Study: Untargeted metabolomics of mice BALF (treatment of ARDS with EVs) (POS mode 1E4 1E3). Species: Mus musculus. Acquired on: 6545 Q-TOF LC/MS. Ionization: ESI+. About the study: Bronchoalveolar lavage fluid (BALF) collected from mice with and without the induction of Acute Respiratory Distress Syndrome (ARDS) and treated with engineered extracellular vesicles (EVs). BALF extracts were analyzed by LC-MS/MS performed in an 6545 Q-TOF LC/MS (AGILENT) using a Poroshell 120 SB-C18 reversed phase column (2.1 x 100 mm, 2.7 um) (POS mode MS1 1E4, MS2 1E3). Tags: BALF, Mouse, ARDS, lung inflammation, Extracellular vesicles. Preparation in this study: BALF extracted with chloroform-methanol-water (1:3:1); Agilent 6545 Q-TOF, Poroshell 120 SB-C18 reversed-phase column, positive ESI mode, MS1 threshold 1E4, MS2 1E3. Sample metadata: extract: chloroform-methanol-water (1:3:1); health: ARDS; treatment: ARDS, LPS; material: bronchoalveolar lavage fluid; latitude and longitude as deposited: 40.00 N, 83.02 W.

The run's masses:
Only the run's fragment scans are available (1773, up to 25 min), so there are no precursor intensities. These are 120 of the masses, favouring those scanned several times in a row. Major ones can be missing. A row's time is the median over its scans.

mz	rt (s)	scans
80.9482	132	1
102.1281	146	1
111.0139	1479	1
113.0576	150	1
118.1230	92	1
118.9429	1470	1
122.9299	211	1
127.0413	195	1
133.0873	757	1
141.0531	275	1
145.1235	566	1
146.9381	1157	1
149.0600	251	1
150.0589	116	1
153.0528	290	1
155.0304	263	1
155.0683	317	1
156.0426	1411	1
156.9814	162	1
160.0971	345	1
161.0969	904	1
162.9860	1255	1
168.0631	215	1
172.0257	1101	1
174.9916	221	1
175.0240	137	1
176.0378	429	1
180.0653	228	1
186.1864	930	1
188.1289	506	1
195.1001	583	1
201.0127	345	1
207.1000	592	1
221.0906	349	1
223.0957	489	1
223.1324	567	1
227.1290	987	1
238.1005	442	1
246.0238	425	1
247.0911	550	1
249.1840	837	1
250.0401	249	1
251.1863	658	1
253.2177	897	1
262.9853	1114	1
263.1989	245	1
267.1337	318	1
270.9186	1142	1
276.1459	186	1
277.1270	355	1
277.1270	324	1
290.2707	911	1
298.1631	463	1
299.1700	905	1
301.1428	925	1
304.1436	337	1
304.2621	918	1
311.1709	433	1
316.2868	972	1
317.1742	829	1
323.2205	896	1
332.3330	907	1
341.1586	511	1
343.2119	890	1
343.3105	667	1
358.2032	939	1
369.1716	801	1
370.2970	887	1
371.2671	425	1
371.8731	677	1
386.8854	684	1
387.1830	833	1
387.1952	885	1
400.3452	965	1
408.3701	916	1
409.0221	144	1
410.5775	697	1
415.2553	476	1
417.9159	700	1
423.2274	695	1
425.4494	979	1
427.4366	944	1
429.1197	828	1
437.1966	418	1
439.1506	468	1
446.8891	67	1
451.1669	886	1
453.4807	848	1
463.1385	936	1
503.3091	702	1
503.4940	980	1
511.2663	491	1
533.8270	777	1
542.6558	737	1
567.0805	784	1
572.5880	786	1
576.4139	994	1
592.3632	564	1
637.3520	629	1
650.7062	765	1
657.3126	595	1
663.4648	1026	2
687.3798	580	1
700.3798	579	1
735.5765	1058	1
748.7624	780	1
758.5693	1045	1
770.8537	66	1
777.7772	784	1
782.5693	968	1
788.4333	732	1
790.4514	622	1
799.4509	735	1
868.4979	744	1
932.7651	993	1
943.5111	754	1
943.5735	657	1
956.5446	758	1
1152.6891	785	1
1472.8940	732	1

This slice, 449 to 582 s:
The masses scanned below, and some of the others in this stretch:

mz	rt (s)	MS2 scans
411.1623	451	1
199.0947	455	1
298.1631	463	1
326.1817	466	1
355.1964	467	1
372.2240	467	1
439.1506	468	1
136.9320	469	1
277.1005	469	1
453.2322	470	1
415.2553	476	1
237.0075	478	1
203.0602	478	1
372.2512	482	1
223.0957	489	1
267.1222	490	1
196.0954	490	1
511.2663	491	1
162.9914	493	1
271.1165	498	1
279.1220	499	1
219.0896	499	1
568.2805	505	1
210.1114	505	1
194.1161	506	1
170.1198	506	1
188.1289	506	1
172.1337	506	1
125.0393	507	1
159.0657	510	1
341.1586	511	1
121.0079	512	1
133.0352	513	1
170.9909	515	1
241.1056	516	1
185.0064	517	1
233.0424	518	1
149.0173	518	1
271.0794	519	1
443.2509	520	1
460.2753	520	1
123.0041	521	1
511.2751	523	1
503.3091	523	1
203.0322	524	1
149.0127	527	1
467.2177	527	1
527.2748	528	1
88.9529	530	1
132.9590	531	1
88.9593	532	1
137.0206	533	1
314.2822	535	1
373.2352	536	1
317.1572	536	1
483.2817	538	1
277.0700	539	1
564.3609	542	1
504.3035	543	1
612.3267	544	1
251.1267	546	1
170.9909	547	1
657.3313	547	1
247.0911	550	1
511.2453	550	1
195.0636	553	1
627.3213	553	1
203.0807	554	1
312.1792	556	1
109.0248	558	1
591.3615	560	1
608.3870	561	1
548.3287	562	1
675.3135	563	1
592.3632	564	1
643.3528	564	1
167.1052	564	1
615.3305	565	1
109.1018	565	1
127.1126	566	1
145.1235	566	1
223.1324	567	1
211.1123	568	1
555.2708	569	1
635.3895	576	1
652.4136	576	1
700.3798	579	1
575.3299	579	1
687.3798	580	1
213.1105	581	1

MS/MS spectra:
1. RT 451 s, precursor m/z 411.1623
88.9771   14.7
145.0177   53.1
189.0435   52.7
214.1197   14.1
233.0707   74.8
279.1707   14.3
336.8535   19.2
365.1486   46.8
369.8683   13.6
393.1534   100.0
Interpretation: No confident formula. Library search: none.

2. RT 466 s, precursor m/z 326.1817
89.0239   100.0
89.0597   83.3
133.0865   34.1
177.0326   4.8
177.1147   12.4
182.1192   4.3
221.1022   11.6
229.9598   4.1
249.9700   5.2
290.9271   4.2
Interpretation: Likely 1,3,6,9,12,15,18-heptaoxacycloicosan-2-one, O=C1OCCOCCOCCOCCOCCOCCO1 (C13H24O8, [M+NH4]+). Estimated probability 0.71.
Structure candidates for C13H24O8 [M+NH4]+, most likely first:
  1,3,6,9,12,15,18-heptaoxacycloicosan-2-one, O=C1OCCOCCOCCOCCOCCOCCO1, p=71%
  not listed, p=29%

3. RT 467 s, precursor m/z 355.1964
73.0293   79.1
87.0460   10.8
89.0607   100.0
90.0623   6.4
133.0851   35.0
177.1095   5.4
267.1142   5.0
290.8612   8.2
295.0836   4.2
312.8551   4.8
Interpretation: Best ion formula, uncertain: C15H31O9+. Another ion of the same compound would help confirm this. Estimated probability 0.51.

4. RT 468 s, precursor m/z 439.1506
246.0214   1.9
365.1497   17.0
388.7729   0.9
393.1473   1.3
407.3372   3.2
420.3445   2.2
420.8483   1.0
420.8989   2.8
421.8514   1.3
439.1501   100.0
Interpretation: Losses from the precursor: C2H2O3 to 365.1497. Tentative formulas, best first: C14H33O11P2+, score 0.16. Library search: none.

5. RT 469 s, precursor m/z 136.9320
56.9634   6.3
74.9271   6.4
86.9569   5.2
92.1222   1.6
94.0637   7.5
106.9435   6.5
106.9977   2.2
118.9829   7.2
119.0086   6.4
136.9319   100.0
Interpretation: Likely inorganic or metal-containing ion. Estimated probability 0.65.

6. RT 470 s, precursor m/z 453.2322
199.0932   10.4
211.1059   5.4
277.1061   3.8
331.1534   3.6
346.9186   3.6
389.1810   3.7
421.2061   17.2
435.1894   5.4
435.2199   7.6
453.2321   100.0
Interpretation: Losses from the precursor: H2O to 435.2199, CH4O to 421.2061. Best ion formula, uncertain: C25H30FN4O3+.

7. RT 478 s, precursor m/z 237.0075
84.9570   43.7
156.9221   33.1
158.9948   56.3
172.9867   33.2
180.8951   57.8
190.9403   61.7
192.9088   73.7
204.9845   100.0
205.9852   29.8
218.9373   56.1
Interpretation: Likely inorganic or metal-containing ion. Estimated probability 0.65.

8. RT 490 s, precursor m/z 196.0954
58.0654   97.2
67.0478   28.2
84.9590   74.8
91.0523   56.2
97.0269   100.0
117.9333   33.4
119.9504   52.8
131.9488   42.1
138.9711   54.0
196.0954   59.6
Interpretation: Best ion formula, uncertain: C8H15NNaO3+. Some main peaks are unassigned, so the spectrum may be mixed.

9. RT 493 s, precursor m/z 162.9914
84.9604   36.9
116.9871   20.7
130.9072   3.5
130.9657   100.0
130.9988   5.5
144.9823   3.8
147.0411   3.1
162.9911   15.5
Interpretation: Likely inorganic or metal-containing ion. Estimated probability 0.80.

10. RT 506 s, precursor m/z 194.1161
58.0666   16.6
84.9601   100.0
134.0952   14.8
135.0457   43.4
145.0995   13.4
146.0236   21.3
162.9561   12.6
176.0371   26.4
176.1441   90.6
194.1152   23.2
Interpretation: Losses from the precursor: C2H4O2 to 134.0952. The ion is C9H17NNaO2+. Another ion of the same compound would help confirm this. Some main peaks are unassigned, so the spectrum may be mixed.

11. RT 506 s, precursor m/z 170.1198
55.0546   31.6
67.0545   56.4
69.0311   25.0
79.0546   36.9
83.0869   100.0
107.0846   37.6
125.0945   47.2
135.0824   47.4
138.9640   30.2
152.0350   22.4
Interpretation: Losses from the precursor: H2O + NH3 to 135.0824. No confident formula. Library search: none.

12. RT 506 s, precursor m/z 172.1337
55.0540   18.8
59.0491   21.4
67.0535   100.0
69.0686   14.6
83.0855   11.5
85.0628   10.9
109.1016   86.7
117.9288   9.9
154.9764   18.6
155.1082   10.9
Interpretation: The ion is C9H18NO2+. This scan alone may not settle the call. Estimated probability 0.97.

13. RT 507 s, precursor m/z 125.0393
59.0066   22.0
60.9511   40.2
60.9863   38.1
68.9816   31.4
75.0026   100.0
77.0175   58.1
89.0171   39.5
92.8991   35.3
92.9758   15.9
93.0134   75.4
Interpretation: Probably not a sample metabolite as such: aluminium adduct ion, AlC2H10O4+. Estimated probability 0.68.

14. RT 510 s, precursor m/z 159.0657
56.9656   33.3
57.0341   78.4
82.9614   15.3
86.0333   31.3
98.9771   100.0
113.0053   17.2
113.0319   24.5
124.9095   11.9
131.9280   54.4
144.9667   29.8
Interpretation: Best ion formula, uncertain: C7H11O4+. This scan alone may not settle the call. Some main peaks are unassigned, so the spectrum may be mixed.

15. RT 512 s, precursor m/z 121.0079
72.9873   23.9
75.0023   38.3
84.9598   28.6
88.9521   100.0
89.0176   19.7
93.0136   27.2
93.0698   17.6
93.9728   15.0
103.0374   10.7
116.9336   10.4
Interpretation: Likely inorganic or metal-containing ion. This scan alone may not settle the call. Estimated probability 0.78.

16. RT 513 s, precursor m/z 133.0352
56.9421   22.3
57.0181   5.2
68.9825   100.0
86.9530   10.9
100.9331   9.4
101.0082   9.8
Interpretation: Probably not a sample metabolite as such: magnesium adduct ion, MgC3H9O4+. Estimated probability 0.74.

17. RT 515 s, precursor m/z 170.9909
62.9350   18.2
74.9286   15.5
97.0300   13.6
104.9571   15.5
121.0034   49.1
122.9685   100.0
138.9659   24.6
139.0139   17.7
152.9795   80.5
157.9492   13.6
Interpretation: Likely inorganic or metal-containing ion. Estimated probability 0.80.

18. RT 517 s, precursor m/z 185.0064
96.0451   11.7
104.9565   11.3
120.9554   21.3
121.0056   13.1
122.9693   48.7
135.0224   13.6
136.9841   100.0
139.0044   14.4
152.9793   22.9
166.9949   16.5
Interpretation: Likely inorganic or metal-containing ion. Estimated probability 0.80.

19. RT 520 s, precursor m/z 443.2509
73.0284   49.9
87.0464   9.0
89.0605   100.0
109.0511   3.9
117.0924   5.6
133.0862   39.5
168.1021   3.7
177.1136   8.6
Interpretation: Likely formula C19H38O11 ([M+H]+, ion C19H39O11+). Estimated probability 0.75.
Structure candidates for C19H38O11 [M+H]+, most likely first:
  O=COCCOCCOCCOCCOCCOCCOCCOCCOCCO (in silico), p=17%
  O=C(O)CCOCCOCCOCCOCCOCCOCCOCCOCCO, p=5%
  not listed, p=78%

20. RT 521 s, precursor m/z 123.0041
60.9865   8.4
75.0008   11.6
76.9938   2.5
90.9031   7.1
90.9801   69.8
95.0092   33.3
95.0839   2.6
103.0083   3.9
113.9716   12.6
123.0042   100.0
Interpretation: Likely inorganic or metal-containing ion. This scan alone may not settle the call. Estimated probability 0.78.

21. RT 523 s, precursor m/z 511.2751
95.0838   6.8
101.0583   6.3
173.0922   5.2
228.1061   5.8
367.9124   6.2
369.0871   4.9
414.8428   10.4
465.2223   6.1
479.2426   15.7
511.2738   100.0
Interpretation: No confident formula. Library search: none.

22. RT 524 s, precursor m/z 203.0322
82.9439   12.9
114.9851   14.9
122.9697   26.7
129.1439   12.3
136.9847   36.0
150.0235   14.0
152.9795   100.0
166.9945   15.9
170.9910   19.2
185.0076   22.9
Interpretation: Likely inorganic or metal-containing ion. Estimated probability 0.80.

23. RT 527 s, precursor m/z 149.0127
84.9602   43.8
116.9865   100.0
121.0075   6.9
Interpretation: Likely inorganic or metal-containing ion. Estimated probability 0.80.

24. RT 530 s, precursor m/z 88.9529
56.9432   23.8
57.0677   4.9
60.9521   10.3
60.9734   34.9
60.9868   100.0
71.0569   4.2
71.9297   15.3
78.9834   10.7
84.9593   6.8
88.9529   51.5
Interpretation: Likely inorganic or metal-containing ion. This scan alone may not settle the call. Estimated probability 0.78.

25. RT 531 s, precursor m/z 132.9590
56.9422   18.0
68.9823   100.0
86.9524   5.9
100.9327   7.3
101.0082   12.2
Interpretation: Likely inorganic or metal-containing ion. Estimated probability 0.80.

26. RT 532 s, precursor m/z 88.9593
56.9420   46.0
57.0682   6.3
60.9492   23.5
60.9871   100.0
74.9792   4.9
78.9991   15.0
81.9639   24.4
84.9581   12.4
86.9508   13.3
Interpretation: Likely inorganic or metal-containing ion. Estimated probability 0.80.

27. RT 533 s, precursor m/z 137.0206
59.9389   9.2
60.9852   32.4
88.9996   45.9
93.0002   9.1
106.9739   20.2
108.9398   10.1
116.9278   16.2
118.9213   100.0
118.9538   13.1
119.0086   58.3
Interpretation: Likely inorganic or metal-containing ion. Estimated probability 0.80.

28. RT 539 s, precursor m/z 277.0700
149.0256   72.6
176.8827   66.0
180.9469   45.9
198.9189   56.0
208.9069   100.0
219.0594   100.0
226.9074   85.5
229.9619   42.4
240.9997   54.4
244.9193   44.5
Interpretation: The ion is C12H14NaO6+. Another ion of the same compound would help confirm this. Some main peaks are unassigned, so the spectrum may be mixed.

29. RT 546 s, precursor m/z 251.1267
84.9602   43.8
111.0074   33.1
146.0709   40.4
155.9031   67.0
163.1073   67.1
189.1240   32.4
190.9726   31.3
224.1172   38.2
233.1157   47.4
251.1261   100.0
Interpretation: Losses from the precursor: H2O to 233.1157. Best ion formula, uncertain: C12H20NaO4+. This scan alone may not settle the call. Some main peaks are unassigned, so the spectrum may be mixed.

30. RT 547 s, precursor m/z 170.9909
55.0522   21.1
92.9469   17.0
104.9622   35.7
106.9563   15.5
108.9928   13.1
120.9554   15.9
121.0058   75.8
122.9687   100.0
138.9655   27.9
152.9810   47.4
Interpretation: Likely inorganic or metal-containing ion. Estimated probability 0.80.

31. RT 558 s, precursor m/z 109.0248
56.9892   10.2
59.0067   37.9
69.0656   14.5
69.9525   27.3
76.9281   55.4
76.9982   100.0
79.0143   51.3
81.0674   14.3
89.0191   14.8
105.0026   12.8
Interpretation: Losses from the precursor: HF to 89.0191, CH2O to 79.0143, CH4O to 76.9982. No confident formula. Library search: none.

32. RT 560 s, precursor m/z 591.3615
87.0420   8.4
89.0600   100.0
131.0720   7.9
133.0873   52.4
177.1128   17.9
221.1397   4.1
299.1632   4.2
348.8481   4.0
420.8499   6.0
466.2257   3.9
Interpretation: [M+H]+ of C26H54O14; a weak lead is HO-PEG13-OH, OCCOCCOCCOCCOCCOCCOCCOCCOCCOCCOCCOCCOCCO or something close to it. Another ion of the same compound would help confirm this. Estimated probability 0.51.

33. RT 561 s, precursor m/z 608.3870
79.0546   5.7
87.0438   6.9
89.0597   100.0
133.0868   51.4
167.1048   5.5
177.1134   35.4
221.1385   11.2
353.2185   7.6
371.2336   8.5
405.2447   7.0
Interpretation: Appears at about the same time as scan 32, and together they fit one molecule, C26H54O14, as [M+H]+ there and [M+NH4]+ here. Likely HO-PEG13-OH, OCCOCCOCCOCCOCCOCCOCCOCCOCCOCCOCCOCCOCCO (C26H54O14, [M+NH4]+). Estimated probability 0.74.
Structure candidates for C26H54O14 [M+NH4]+, most likely first:
  HO-PEG13-OH, OCCOCCOCCOCCOCCOCCOCCOCCOCCOCCOCCOCCOCCO, p=74%
  not listed, p=26%

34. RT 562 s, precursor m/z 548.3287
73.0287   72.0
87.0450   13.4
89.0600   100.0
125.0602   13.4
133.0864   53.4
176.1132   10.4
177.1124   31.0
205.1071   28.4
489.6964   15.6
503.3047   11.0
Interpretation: Losses from the precursor: CH3NO to 503.3047. Likely formula C23H46O13 ([M+NH4]+, ion C23H50NO13+). Estimated probability 0.83.
Structure candidates for C23H46O13 [M+NH4]+, most likely first:
  O=COCCOCCOCCOCCOCCOCCOCCOCCOCCOCCOCCO (in silico), p=20%
  not listed, p=80%

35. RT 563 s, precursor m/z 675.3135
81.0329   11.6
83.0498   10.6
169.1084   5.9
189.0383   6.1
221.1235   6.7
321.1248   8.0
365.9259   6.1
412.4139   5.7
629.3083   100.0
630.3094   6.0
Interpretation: Losses from the precursor: CH2O2 to 629.3083. No confident formula. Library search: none.

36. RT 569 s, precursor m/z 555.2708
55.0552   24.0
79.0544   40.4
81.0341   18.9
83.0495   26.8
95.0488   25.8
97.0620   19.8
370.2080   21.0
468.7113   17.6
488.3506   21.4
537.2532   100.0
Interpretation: No confident formula. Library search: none.

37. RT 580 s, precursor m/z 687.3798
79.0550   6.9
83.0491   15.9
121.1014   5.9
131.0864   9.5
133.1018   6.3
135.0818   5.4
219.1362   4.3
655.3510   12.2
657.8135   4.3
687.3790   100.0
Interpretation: Losses from the precursor: CH4O to 655.3510. No confident formula. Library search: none.

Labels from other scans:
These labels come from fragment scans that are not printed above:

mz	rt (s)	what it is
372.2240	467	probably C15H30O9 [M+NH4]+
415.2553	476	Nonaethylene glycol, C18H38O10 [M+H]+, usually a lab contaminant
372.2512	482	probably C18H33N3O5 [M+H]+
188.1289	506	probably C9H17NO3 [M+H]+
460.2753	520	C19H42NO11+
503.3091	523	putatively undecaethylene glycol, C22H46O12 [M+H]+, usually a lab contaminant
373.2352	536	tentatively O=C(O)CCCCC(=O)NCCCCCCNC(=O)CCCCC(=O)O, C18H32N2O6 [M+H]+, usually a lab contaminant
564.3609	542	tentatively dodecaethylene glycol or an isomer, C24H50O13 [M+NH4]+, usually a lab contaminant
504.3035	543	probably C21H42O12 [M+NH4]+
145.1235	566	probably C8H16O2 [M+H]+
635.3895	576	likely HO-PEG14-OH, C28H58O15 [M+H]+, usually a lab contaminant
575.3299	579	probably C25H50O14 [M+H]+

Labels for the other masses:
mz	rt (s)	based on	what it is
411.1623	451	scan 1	unlabelled
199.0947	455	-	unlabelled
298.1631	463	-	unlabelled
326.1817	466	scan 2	likely 1,3,6,9,12,15,18-heptaoxacycloicosan-2-one, C13H24O8 [M+NH4]+, usually a lab contaminant
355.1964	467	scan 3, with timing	probably [M+H]+ of the molecule that gives 372.2240 (C15H30O9)
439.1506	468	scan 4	unlabelled
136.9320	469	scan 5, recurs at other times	probably an inorganic or metal-containing ion (perhaps background, or a peak's tail)
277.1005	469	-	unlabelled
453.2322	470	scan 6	tentatively C25H30FN4O3+
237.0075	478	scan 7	probably an inorganic or metal-containing ion
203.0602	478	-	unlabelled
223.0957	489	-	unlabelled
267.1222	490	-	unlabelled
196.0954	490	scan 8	tentatively C8H15NNaO3+ (the spectrum may be mixed)
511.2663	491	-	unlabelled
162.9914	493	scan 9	probably an inorganic or metal-containing ion
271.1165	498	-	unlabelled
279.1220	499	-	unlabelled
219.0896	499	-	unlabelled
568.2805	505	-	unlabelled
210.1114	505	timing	probably [M+Na]+ of the molecule that gives 188.1289 (C9H17NO3)
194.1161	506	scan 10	probably C9H17NNaO2+ (the spectrum may be mixed)
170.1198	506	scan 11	unlabelled
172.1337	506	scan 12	probably C9H18NO2+
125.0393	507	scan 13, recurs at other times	probably an aluminium adduct ion (perhaps background, or a peak's tail)
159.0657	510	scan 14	tentatively C7H11O4+ (the spectrum may be mixed)
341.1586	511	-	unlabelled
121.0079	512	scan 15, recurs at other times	probably an inorganic or metal-containing ion (perhaps background, or a peak's tail)
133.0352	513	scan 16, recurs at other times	probably a magnesium adduct ion (perhaps background, or a peak's tail)
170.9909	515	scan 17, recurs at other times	probably an inorganic or metal-containing ion (perhaps background, or a peak's tail)
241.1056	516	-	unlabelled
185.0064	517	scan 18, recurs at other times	probably an inorganic or metal-containing ion (perhaps background, or a peak's tail)
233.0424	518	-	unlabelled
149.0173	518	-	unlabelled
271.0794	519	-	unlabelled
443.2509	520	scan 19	probably C19H38O11 [M+H]+
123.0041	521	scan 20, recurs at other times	probably an inorganic or metal-containing ion (perhaps background, or a peak's tail)
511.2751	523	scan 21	unlabelled
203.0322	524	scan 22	probably an inorganic or metal-containing ion
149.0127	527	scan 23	probably an inorganic or metal-containing ion
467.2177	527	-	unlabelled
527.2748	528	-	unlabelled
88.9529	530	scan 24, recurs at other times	probably an inorganic or metal-containing ion (perhaps background, or a peak's tail)
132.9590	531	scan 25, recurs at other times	probably an inorganic or metal-containing ion (perhaps background, or a peak's tail)
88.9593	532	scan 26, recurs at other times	probably an inorganic or metal-containing ion (perhaps background, or a peak's tail)
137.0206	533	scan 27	probably an inorganic or metal-containing ion
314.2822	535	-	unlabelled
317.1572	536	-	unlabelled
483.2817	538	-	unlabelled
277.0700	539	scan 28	probably C12H14NaO6+ (the spectrum may be mixed)
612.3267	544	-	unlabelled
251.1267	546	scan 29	tentatively C12H20NaO4+ (the spectrum may be mixed)
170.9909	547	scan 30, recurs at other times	probably an inorganic or metal-containing ion (perhaps background, or a peak's tail)
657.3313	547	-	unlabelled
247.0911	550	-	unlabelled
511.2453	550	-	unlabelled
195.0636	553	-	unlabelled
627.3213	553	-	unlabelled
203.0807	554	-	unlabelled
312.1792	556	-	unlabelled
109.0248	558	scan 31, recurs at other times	unlabelled (perhaps background, or a peak's tail)
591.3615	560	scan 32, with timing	probably [M+H]+ of the molecule that gives 608.3870 (likely HO-PEG13-OH), usually a lab contaminant
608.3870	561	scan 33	likely HO-PEG13-OH, C26H54O14 [M+NH4]+, usually a lab contaminant
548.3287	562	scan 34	probably C23H46O13 [M+NH4]+
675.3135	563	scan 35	unlabelled
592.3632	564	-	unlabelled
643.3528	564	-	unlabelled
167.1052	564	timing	probably [M+Na]+ of the molecule that gives 145.1235 (C8H16O2)
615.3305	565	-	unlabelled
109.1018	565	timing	probably [M+H-2H2O]+ of the molecule that gives 145.1235 (C8H16O2)
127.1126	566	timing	probably [M+H-H2O]+ of the molecule that gives 145.1235 (C8H16O2)
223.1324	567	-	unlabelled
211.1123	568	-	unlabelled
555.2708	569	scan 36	unlabelled
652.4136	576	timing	probably [M+NH4]+ of the molecule that gives 635.3895 (likely HO-PEG14-OH), usually a lab contaminant
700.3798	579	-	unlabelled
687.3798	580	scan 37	unlabelled
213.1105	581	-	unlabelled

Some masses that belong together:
- At 467 s, 2 masses probably come from one molecule, C15H30O9: 372.2240 [M+NH4]+ and 355.1964 [M+H]+.
- At 506 s, 2 masses probably come from one molecule, C9H17NO3: 188.1289 [M+H]+ and 210.1114 [M+Na]+.
- At 561 s, 2 masses probably come from one molecule, likely HO-PEG13-OH (C26H54O14), usually a lab contaminant: 608.3870 [M+NH4]+ and 591.3615 [M+H]+.
- At 566 s, 4 masses probably come from one molecule, C8H16O2: 145.1235 [M+H]+, 167.1052 [M+Na]+, 127.1126 [M+H-H2O]+ and 109.1018 [M+H-2H2O]+.
- At 576 s, 2 masses probably come from one molecule, likely HO-PEG14-OH (C28H58O15), usually a lab contaminant: 635.3895 [M+H]+ and 652.4136 [M+NH4]+.